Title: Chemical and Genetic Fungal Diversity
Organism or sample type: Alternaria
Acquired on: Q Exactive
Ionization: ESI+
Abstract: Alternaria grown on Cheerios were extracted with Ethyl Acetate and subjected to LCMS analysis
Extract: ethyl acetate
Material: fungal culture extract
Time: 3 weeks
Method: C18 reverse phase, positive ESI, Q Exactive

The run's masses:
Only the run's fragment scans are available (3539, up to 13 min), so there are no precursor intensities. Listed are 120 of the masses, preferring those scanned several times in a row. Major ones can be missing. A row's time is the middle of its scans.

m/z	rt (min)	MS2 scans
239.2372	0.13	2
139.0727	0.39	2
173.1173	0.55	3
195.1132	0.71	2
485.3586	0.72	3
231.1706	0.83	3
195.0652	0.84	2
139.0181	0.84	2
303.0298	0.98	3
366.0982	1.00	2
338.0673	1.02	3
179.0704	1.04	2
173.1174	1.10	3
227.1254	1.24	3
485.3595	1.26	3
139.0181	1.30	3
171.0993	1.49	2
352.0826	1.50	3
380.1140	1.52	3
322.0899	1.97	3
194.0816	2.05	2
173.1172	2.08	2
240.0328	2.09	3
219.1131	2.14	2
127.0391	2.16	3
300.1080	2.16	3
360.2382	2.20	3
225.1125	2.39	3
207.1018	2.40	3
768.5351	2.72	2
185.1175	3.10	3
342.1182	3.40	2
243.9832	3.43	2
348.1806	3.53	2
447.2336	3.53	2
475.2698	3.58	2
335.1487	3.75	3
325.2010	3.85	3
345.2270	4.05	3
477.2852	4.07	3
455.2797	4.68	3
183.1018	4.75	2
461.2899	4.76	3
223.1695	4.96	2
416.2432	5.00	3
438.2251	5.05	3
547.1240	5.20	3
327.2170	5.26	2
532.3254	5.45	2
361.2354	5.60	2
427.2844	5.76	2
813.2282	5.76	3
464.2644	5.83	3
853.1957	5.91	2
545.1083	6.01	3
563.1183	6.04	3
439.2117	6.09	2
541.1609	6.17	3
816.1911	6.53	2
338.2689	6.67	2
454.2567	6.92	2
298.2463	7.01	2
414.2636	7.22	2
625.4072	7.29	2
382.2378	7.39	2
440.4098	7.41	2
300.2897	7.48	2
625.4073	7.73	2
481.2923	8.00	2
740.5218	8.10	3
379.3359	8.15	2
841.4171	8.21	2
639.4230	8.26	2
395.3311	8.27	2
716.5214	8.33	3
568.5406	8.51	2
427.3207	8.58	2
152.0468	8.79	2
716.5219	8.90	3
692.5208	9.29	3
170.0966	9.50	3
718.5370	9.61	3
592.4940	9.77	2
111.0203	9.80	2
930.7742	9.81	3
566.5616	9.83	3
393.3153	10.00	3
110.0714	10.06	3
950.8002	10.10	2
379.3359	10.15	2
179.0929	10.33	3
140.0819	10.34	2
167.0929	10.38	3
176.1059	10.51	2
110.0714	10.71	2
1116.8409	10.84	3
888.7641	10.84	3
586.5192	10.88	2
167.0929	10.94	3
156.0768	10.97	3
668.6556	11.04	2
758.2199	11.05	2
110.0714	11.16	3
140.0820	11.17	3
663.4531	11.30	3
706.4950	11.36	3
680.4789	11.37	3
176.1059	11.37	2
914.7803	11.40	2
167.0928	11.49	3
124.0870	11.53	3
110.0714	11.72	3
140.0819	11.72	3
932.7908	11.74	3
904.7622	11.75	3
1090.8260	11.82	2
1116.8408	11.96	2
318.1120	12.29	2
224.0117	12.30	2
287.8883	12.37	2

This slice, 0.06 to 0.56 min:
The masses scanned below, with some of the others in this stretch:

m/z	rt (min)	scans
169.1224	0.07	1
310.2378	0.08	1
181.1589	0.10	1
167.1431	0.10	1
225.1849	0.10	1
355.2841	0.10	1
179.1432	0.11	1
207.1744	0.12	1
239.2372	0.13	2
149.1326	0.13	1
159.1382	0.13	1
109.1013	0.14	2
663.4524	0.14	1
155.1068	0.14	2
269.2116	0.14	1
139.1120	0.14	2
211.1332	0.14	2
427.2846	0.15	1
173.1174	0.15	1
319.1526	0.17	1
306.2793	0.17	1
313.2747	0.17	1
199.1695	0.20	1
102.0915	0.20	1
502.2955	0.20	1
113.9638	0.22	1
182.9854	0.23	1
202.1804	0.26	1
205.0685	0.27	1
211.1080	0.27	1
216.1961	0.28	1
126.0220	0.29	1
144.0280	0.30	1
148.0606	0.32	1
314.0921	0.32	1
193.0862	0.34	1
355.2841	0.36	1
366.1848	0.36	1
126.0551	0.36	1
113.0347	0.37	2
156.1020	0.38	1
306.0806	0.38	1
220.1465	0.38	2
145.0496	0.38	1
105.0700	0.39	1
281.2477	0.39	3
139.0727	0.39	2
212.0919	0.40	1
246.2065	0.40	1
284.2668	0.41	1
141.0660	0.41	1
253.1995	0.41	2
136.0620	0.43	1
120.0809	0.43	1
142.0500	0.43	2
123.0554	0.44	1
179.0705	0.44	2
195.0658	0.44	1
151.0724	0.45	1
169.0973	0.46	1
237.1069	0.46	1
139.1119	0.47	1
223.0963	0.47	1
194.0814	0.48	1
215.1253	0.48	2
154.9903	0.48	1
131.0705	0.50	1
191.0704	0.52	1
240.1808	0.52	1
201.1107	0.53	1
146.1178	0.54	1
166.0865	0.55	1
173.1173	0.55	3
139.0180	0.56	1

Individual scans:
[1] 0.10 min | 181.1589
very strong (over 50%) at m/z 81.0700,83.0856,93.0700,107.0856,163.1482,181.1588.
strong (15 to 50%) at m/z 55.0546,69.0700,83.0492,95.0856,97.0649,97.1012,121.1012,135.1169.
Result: Composition C12H21O+; not identified further. Confidence 1.00.
Fragment ions:
- 181.1588: precursor
- 163.1482: C12H19+ (loss of H2O)
- 135.1169: C10H15+ (loss of C2H6O)
- 107.0856: C8H11+ (loss of C4H10O)
- 97.1012: C7H13+ (loss of C5H8O)
- 97.0649: C6H9O+ (loss of C6H12)
- 95.0856: C7H11+ (loss of C5H10O)
- 93.0700: C7H9+ (loss of C5H12O)
- 83.0856: C6H11+ (loss of C6H10O)
- 83.0492: C5H7O+ (loss of C7H14)
- 81.0700: C6H9+ (loss of C6H12O)
- 69.0700: C5H9+ (loss of C7H12O)
- 55.0546: C4H7+ (loss of C8H14O)

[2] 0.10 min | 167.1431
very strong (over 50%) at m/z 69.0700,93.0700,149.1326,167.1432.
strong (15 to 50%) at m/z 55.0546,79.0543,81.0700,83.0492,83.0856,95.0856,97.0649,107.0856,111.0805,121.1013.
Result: Composition C11H19O+; not identified further. Confidence 1.00.
Fragment ions:
- 167.1432: precursor
- 149.1326: C11H17+ (loss of H2O)
- 111.0805: C7H11O+ (loss of C4H8)
- 107.0856: C8H11+ (loss of C3H8O)
- 97.0649: C6H9O+ (loss of C5H10)
- 95.0856: C7H11+ (loss of C4H8O)
- 93.0700: C7H9+ (loss of C4H10O)
- 83.0856: C6H11+ (loss of C5H8O)
- 83.0492: C5H7O+ (loss of C6H12)
- 81.0700: C6H9+ (loss of C5H10O)
- 79.0543: C6H7+ (loss of C5H12O)
- 69.0700: C5H9+ (loss of C6H10O)
- 55.0546: C4H7+ (loss of C7H12O)

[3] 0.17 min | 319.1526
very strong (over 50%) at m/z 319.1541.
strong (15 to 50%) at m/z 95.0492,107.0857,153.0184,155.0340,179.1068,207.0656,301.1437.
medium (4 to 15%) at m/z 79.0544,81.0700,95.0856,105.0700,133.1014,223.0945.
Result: Likely formula C18H22O5 ([M+H]+, ion C18H23O5+). Confidence 0.87.
Fragment ions:
- 319.1541: precursor
- 301.1437: C18H21O4+ (loss of H2O)
- 207.0656: C11H11O4+ (loss of C7H12O)
- 179.1068: C11H15O2+ (loss of C7H8O3)
- 155.0340: C7H7O4+ (loss of C11H16O)
- 153.0184: C7H5O4+ (loss of C11H18O)
- 133.1014: C10H13+ (loss of C8H10O5)
- 107.0857: C8H11+
- 105.0700: C8H9+
- 95.0856: C7H11+
- 95.0492: C6H7O+
- 81.0700: C6H9+
- 79.0544: C6H7+

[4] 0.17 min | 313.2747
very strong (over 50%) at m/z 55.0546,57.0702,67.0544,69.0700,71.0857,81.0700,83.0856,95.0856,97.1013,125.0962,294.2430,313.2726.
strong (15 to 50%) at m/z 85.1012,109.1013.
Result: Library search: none. Formula: undetermined. Fragments with one fitting formula: 125.0962 C8H13O+, 109.1013 C8H13+, 97.1013 C7H13+, 95.0856 C7H11+, 85.1012 C6H13+, 83.0856 C6H11+, 81.0700 C6H9+, 71.0857 C5H11+, 69.0700 C5H9+, 67.0544 C5H7+, 57.0702 C4H9+, 55.0546 C4H7+.

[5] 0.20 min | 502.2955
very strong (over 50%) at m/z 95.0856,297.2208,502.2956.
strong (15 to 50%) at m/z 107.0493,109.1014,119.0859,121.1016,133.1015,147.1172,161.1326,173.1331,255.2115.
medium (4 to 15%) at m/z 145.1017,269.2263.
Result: Composition C32H40NO4+; not identified further. Confidence 0.99.
Fragment ions:
- 502.2956: precursor
- 297.2208: C21H29O+
- 269.2263: C20H29+
- 255.2115: C19H27+
- 173.1331: C13H17+
- 161.1326: C12H17+
- 147.1172: C11H15+
- 145.1017: C11H13+
- 133.1015: C10H13+
- 119.0859: C9H11+
- 109.1014: C8H13+
- 107.0493: C7H7O+
- 95.0856: C7H11+

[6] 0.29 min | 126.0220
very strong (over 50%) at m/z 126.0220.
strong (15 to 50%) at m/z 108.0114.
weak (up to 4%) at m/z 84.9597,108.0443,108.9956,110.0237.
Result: [M+H]+ of C2H7NO3S: Taurine, NCCS(=O)(=O)O. Confidence 0.97. Likely class: Organic sulfonic acids and derivatives.
Possible structures for C2H7NO3S [M+H]+ (probability):
- 97% Taurine, NCCS(=O)(=O)O
- 3% something else
Fragment ions:
- 126.0220: precursor
- 108.0114: C2H6NO2S+ (loss of H2O)

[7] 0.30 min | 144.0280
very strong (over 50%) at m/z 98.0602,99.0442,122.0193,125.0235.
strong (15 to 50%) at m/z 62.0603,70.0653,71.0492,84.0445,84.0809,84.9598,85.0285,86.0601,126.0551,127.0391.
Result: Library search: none. Formula: undetermined. Fragments with one fitting formula: 85.0285 C4H5O2+, 84.0445 C4H6NO+. Often a marker: 84.0445 (glutamate or glutamine fragment); isomers are possible.

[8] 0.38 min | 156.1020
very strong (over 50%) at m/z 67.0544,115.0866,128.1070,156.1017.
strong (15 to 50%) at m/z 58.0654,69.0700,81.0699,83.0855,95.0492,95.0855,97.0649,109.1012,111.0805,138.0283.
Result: Composition C8H14NO2+; not identified further. Confidence 1.00.
Possible structures for C8H13NO2 [M+H]+ (probability):
- 23% Bemegride, CCC1(C)CC(=O)NC(=O)C1
- 77% something else
Fragment ions:
- 156.1017: precursor
- 128.1070: C7H14NO+ (loss of CO)
- 111.0805: C7H11O+ (loss of CH3NO)
- 97.0649: C6H9O+ (loss of C2H5NO)
- 95.0855: C7H11+ (loss of CH3NO2)
- 95.0492: C6H7O+ (loss of C2H7NO)
- 83.0855: C6H11+ (loss of C2H3NO2)
- 81.0699: C6H9+ (loss of C2H5NO2)
- 69.0700: C5H9+ (loss of C3H5NO2)
- 67.0544: C5H7+ (loss of C3H7NO2)
- 58.0654: C3H8N+ (loss of C5H6O2)

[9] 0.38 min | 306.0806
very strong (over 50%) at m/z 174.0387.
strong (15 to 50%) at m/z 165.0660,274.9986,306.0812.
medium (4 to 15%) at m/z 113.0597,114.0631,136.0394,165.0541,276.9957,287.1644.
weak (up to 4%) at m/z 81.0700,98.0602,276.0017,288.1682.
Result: Likely Guanosine, Nc1nc2c(ncn2C2OC(CO)C(O)C2O)c(=O)[nH]1 or a close isomer (C10H13N5O5, [M+Na]+). Confidence 0.72. Likely class: Purine nucleosides.
Possible structures for C10H13N5O5 [M+Na]+ (probability):
- 36% Guanosine, Nc1nc2c(ncn2C2OC(CO)C(O)C2O)c(=O)[nH]1
- 64% something else
Fragment ions:
- 306.0812: precursor
- 174.0387: C5H5N5NaO+ (loss of C5H8O4)
- 165.0660: C8H9N2O2+ (loss of C2H4N3NaO3)
- 136.0394: C7H6NO2+ (loss of C3H7N4NaO3)
- 113.0597: C6H9O2+ (loss of C4H4N5NaO3)

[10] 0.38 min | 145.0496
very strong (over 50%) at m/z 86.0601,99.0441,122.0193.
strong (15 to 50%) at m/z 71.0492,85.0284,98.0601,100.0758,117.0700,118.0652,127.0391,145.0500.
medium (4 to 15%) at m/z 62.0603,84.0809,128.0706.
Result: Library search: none. Formula: undetermined. Neutral losses: H2O to 127.0391, CH2O2 to 99.0441, C2H4O2 to 85.0284, C2H2O3 to 71.0492. Fragments with one fitting formula: 127.0391 C6H7O3+, 99.0441 C5H7O2+, 85.0284 C4H5O2+, 71.0492 C4H7O+.

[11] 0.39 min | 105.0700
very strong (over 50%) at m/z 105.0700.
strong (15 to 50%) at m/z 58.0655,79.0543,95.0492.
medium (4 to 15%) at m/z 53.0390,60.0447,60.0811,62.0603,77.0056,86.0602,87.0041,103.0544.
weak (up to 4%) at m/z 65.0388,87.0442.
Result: Composition C8H9+; not identified further. This scan alone may not settle the call.

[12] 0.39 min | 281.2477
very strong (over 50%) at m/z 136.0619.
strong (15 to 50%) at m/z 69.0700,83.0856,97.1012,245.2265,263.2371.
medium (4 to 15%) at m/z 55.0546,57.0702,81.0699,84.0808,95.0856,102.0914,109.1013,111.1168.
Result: Composition C18H33O2+; not identified further. Confidence 1.00.
Fragment ions:
- 263.2371: C18H31O+ (loss of H2O)
- 245.2265: C18H29+ (loss of 2 H2O)
- 111.1168: C8H15+ (loss of C10H18O2)
- 109.1013: C8H13+ (loss of C10H20O2)
- 97.1012: C7H13+ (loss of C11H20O2)
- 95.0856: C7H11+ (loss of C11H22O2)
- 83.0856: C6H11+ (loss of C12H22O2)
- 81.0699: C6H9+
- 69.0700: C5H9+
- 57.0702: C4H9+
- 55.0546: C4H7+

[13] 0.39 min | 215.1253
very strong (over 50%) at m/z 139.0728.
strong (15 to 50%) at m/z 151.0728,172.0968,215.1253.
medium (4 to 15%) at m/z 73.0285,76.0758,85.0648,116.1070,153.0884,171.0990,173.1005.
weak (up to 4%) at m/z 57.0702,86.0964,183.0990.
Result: Tentatively 2-N,4-N-bis(methoxymethyl)-1,3,5-triazine-2,4,6-triamine, COCNc1nc(N)nc(NCOC)n1 (C7H14N6O2, [M+H]+). Confidence 0.66.
Possible structures for C7H14N6O2 [M+H]+ (probability):
- 66% 2-N,4-N-bis(methoxymethyl)-1,3,5-triazine-2,4,6-triamine, COCNc1nc(N)nc(NCOC)n1
- 10% 2-N,2-N-bis(methoxymethyl)-1,3,5-triazine-2,4,6-triamine, COCN(COC)c1nc(N)nc(N)n1
- 24% something else
Fragment ions:
- 215.1253: precursor
- 76.0758: C3H10NO+ (loss of C4H5N5O)
- 73.0285: C3H5O2+ (loss of C4H10N6)

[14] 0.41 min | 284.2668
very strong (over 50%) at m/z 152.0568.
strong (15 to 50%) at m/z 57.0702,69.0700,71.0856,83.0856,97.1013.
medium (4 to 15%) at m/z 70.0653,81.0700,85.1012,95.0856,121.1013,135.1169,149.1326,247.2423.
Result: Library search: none. Formula: undetermined. Fragments with one fitting formula: 83.0856 C6H11+, 81.0700 C6H9+, 71.0856 C5H11+, 70.0653 C4H8N+, 69.0700 C5H9+, 57.0702 C4H9+.

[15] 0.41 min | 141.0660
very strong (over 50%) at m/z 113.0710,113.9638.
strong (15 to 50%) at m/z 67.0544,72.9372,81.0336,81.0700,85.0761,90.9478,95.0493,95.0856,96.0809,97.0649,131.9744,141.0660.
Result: Likely formula C6H8N2O2 ([M+H]+, ion C6H9N2O2+).

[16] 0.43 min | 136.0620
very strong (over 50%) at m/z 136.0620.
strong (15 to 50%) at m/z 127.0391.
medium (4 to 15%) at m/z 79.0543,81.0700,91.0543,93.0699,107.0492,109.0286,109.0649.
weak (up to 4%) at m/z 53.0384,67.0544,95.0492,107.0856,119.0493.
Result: Ion formula probably C5H6N5+.

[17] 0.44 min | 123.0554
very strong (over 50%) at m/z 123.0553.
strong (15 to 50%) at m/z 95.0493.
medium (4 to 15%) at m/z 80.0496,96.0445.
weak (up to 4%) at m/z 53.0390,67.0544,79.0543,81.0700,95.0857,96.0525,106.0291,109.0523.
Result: Appears at about the same time as scan 15, and together they fit one molecule, C6H8N2O2, as [M+H]+ there and [M+H-H2O]+ here. So this ion is probably C6H7N2O+.

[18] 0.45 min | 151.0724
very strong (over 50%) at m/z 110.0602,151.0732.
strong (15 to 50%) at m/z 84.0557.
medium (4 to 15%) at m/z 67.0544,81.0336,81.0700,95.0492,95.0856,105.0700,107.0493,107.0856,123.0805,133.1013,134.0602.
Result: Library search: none. Formula: undetermined. Fragments with one fitting formula: 110.0602 C6H8NO+, 107.0493 C7H7O+, 95.0856 C7H11+, 95.0492 C6H7O+, 84.0557 C3H6N3+, 81.0700 C6H9+, 81.0336 C5H5O+, 67.0544 C5H7+.

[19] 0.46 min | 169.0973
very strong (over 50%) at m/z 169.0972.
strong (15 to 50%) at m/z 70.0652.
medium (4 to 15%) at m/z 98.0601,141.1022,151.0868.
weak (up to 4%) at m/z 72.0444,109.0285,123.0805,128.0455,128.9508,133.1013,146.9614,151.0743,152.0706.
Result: Tentatively Cyclo(-Ala-Pro), CC1N=C(O)C2CCCN2C1=O (C8H12N2O2, [M+H]+). Confidence 0.67.
Possible structures for C8H12N2O2 [M+H]+ (probability):
- 67% Cyclo(-Ala-Pro), CC1N=C(O)C2CCCN2C1=O
- 33% something else
Fragment ions:
- 169.0972: precursor
- 152.0706: C8H10NO2+ (loss of NH3)
- 151.0868: C8H11N2O+ (loss of H2O)
- 141.1022: C7H13N2O+ (loss of CO)
- 109.0285: C6H5O2+ (loss of C2H8N2)
- 98.0601: C5H8NO+ (loss of C3H5NO)
- 72.0444: C3H6NO+ (loss of C5H7NO)
- 70.0652: C4H8N+ (loss of C4H5NO2)

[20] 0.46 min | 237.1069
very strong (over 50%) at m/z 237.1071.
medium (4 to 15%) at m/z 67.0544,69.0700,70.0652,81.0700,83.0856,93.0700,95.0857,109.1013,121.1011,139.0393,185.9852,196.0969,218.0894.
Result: Elutes with scan 13, and together they fit one molecule, C7H14N6O2, as [M+H]+ there and [M+Na]+ here. From this scan alone: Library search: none. Formula: undetermined. Fragments with one fitting formula: 109.1013 C8H13+, 95.0857 C7H11+, 93.0700 C7H9+, 83.0856 C6H11+, 81.0700 C6H9+, 70.0652 C4H8N+, 69.0700 C5H9+, 67.0544 C5H7+. Often a marker: 70.0652 (proline immonium); isomers are possible.

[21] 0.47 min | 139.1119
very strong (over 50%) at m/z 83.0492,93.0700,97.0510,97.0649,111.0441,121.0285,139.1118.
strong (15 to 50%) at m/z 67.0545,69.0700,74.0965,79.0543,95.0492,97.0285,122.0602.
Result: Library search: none. Formula: undetermined. Neutral losses: C3H6 to 97.0649, C2H6O to 93.0700, C4H8 to 83.0492. Fragments with one fitting formula: 97.0649 C6H9O+, 95.0492 C6H7O+, 93.0700 C7H9+, 83.0492 C5H7O+, 79.0543 C6H7+, 69.0700 C5H9+, 67.0545 C5H7+.

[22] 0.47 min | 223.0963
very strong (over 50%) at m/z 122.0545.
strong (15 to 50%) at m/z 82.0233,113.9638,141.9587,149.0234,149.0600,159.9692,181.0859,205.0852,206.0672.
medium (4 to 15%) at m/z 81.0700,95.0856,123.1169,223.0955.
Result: Likely formula C12H14O4 ([M+H]+, ion C12H15O4+).

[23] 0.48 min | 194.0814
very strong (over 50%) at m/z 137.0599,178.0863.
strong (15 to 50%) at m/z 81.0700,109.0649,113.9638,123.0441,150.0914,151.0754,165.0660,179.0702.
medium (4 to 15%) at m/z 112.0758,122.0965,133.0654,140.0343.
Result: Composition C10H12NO3+; not identified further. This scan alone may not settle the call. Confidence 0.97.
Fragment ions:
- 151.0754: C9H11O2+ (loss of HNCO)
- 150.0914: C9H12NO+ (loss of CO2)
- 140.0343: C6H6NO3+ (loss of C4H6)
- 137.0599: C8H9O2+ (loss of C2H3NO)
- 133.0654: C9H9O+ (loss of CH3NO2)
- 123.0441: C7H7O2+ (loss of C3H5NO)
- 122.0965: C8H12N+ (loss of C2O3)
- 112.0758: C6H10NO+ (loss of C4H2O2)
- 109.0649: C7H9O+ (loss of C3H3NO2)
- 81.0700: C6H9+ (loss of C4H3NO3)

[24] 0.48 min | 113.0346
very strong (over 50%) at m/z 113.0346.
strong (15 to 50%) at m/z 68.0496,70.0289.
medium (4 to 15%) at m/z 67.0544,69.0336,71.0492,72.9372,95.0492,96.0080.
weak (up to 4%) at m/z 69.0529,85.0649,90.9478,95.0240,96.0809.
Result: [M+H]+ of C4H4N2O2, probably Uracil, O=c1cc[nH]c(=O)[nH]1.

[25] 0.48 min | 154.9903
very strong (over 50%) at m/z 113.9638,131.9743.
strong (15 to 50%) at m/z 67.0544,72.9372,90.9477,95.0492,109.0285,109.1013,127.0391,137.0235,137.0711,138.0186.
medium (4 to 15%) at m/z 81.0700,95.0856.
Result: Likely iron adduct ion: FeC4H7N2O+. Confidence 0.93.

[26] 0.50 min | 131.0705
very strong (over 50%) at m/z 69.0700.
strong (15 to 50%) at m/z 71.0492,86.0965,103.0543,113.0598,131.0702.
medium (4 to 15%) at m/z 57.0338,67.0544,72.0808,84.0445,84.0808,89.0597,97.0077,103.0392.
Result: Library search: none. Formula: undetermined. Neutral losses: H2O to 113.0598, C2H2O to 89.0597, C2H4O2 to 71.0492. Fragments with one fitting formula: 113.0598 C6H9O2+, 103.0392 C4H7O3+, 89.0597 C4H9O2+, 84.0445 C4H6NO+, 71.0492 C4H7O+, 69.0700 C5H9+, 67.0544 C5H7+, 57.0338 C3H5O+.

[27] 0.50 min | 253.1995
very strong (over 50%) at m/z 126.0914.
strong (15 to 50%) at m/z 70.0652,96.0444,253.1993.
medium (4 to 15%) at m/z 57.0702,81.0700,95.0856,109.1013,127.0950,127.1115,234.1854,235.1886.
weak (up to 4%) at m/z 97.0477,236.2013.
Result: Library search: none. Formula: undetermined. Fragments with one fitting formula: 109.1013 C8H13+, 70.0652 C4H8N+, 57.0702 C4H9+. Often a marker: 70.0652 (proline immonium); isomers are possible.

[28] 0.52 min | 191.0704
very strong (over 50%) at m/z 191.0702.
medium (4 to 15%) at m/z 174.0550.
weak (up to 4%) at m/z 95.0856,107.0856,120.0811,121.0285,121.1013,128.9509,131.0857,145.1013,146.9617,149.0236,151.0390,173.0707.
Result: Ion formula probably C11H11O3+. May be an in-source fragment.

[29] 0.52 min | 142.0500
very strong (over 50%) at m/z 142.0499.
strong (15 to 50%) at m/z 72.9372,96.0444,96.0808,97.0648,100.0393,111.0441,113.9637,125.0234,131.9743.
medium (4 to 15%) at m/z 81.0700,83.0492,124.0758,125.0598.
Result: Composition C6H8NO3+; not identified further. This scan alone may not settle the call.

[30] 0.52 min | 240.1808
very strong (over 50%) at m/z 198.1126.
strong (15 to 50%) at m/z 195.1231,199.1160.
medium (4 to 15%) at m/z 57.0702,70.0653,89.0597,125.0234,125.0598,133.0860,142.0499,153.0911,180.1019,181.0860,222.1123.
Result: Ion formula probably C10H26NO5+. This scan alone may not settle the call. Much of the strong signal is not assigned to this ion.

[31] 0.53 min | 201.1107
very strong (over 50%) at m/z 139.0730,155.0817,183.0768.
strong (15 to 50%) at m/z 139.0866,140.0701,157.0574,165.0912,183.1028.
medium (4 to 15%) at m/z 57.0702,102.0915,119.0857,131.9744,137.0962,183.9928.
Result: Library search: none. Formula: undetermined. Fragments with one fitting formula: 155.0817 C7H11N2O2+, 139.0866 C7H11N2O+, 137.0962 C9H13O+, 57.0702 C4H9+.

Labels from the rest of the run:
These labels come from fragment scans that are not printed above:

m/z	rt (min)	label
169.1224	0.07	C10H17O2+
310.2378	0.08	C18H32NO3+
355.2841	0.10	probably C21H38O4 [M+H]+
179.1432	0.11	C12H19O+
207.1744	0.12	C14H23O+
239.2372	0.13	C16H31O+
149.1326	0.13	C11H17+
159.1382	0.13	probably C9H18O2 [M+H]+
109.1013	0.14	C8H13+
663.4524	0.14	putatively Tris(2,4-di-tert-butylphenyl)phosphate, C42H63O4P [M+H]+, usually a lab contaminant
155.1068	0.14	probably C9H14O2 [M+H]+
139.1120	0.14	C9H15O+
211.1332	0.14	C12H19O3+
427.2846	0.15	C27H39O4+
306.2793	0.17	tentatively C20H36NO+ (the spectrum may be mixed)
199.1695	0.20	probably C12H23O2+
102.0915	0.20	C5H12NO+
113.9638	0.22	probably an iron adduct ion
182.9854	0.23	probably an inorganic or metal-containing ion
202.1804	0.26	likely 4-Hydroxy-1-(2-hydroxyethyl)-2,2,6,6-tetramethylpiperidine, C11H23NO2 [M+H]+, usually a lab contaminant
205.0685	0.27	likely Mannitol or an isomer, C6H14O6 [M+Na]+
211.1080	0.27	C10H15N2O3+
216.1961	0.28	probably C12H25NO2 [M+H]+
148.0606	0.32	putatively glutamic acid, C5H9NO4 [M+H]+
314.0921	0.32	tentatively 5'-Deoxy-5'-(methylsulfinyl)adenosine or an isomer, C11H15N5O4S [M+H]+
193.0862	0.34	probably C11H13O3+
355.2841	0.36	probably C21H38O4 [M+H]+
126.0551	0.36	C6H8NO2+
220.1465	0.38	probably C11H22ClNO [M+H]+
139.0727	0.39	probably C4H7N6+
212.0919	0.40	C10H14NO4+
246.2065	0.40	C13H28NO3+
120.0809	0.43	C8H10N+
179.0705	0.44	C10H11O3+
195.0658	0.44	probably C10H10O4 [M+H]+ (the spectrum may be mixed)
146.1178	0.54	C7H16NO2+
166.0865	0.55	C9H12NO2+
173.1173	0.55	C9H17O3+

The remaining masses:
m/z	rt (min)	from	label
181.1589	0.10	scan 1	C12H21O+
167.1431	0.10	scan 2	C11H19O+
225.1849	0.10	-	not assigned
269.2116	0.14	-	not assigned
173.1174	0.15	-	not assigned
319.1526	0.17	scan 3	probably C18H22O5 [M+H]+
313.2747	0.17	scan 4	not assigned
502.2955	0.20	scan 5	C32H40NO4+
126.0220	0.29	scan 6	Taurine, C2H7NO3S [M+H]+
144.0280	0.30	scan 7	not assigned
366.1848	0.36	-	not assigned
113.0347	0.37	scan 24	likely Uracil, C4H4N2O2 [M+H]+
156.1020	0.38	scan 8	C8H14NO2+
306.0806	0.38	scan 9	likely Guanosine or an isomer, C10H13N5O5 [M+Na]+
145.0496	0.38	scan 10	not assigned
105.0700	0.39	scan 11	probably C8H9+
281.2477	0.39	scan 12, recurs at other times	C18H33O2+ (perhaps background, or a peak's tail)
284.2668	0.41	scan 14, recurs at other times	not assigned (perhaps background, or a peak's tail)
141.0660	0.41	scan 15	probably C6H8N2O2 [M+H]+
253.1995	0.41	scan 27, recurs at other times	not assigned (perhaps background, or a peak's tail)
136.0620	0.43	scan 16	tentatively C5H6N5+
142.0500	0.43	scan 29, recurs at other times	probably C6H8NO3+ (perhaps background, or a peak's tail)
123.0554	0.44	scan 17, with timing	probably [M+H-H2O]+ of the molecule that gives 141.0660 (C6H8N2O2)
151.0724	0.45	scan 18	not assigned
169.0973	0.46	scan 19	tentatively Cyclo(-Ala-Pro), C8H12N2O2 [M+H]+
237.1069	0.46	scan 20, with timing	probably [M+Na]+ of the molecule that gives 215.1253 (C7H14N6O2), usually a lab contaminant
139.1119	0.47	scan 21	not assigned
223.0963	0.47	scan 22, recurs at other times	probably C12H14O4 [M+H]+ (perhaps background, or a peak's tail)
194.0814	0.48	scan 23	probably C10H12NO3+
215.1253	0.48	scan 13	tentatively 2-N,4-N-bis(methoxymethyl)-1,3,5-triazine-2,4,6-triamine, C7H14N6O2 [M+H]+, usually a lab contaminant
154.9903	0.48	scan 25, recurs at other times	probably an iron adduct ion (perhaps background, or a peak's tail)
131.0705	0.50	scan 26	not assigned
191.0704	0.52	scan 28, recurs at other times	tentatively C11H11O3+ (perhaps background, or a peak's tail)
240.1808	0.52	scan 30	tentatively C10H26NO5+ (the spectrum may be mixed)
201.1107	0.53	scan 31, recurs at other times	not assigned (perhaps background, or a peak's tail)
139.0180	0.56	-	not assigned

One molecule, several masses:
- At 0.41 min, 2 masses probably come from one molecule, C6H8N2O2: 141.0660 [M+H]+ and 123.0554 [M+H-H2O]+.
- At 0.48 min, 2 masses probably come from one molecule, tentatively 2-N,4-N-bis(methoxymethyl)-1,3,5-triazine-2,4,6-triamine (C7H14N6O2), usually a lab contaminant: 215.1253 [M+H]+ and 237.1069 [M+Na]+.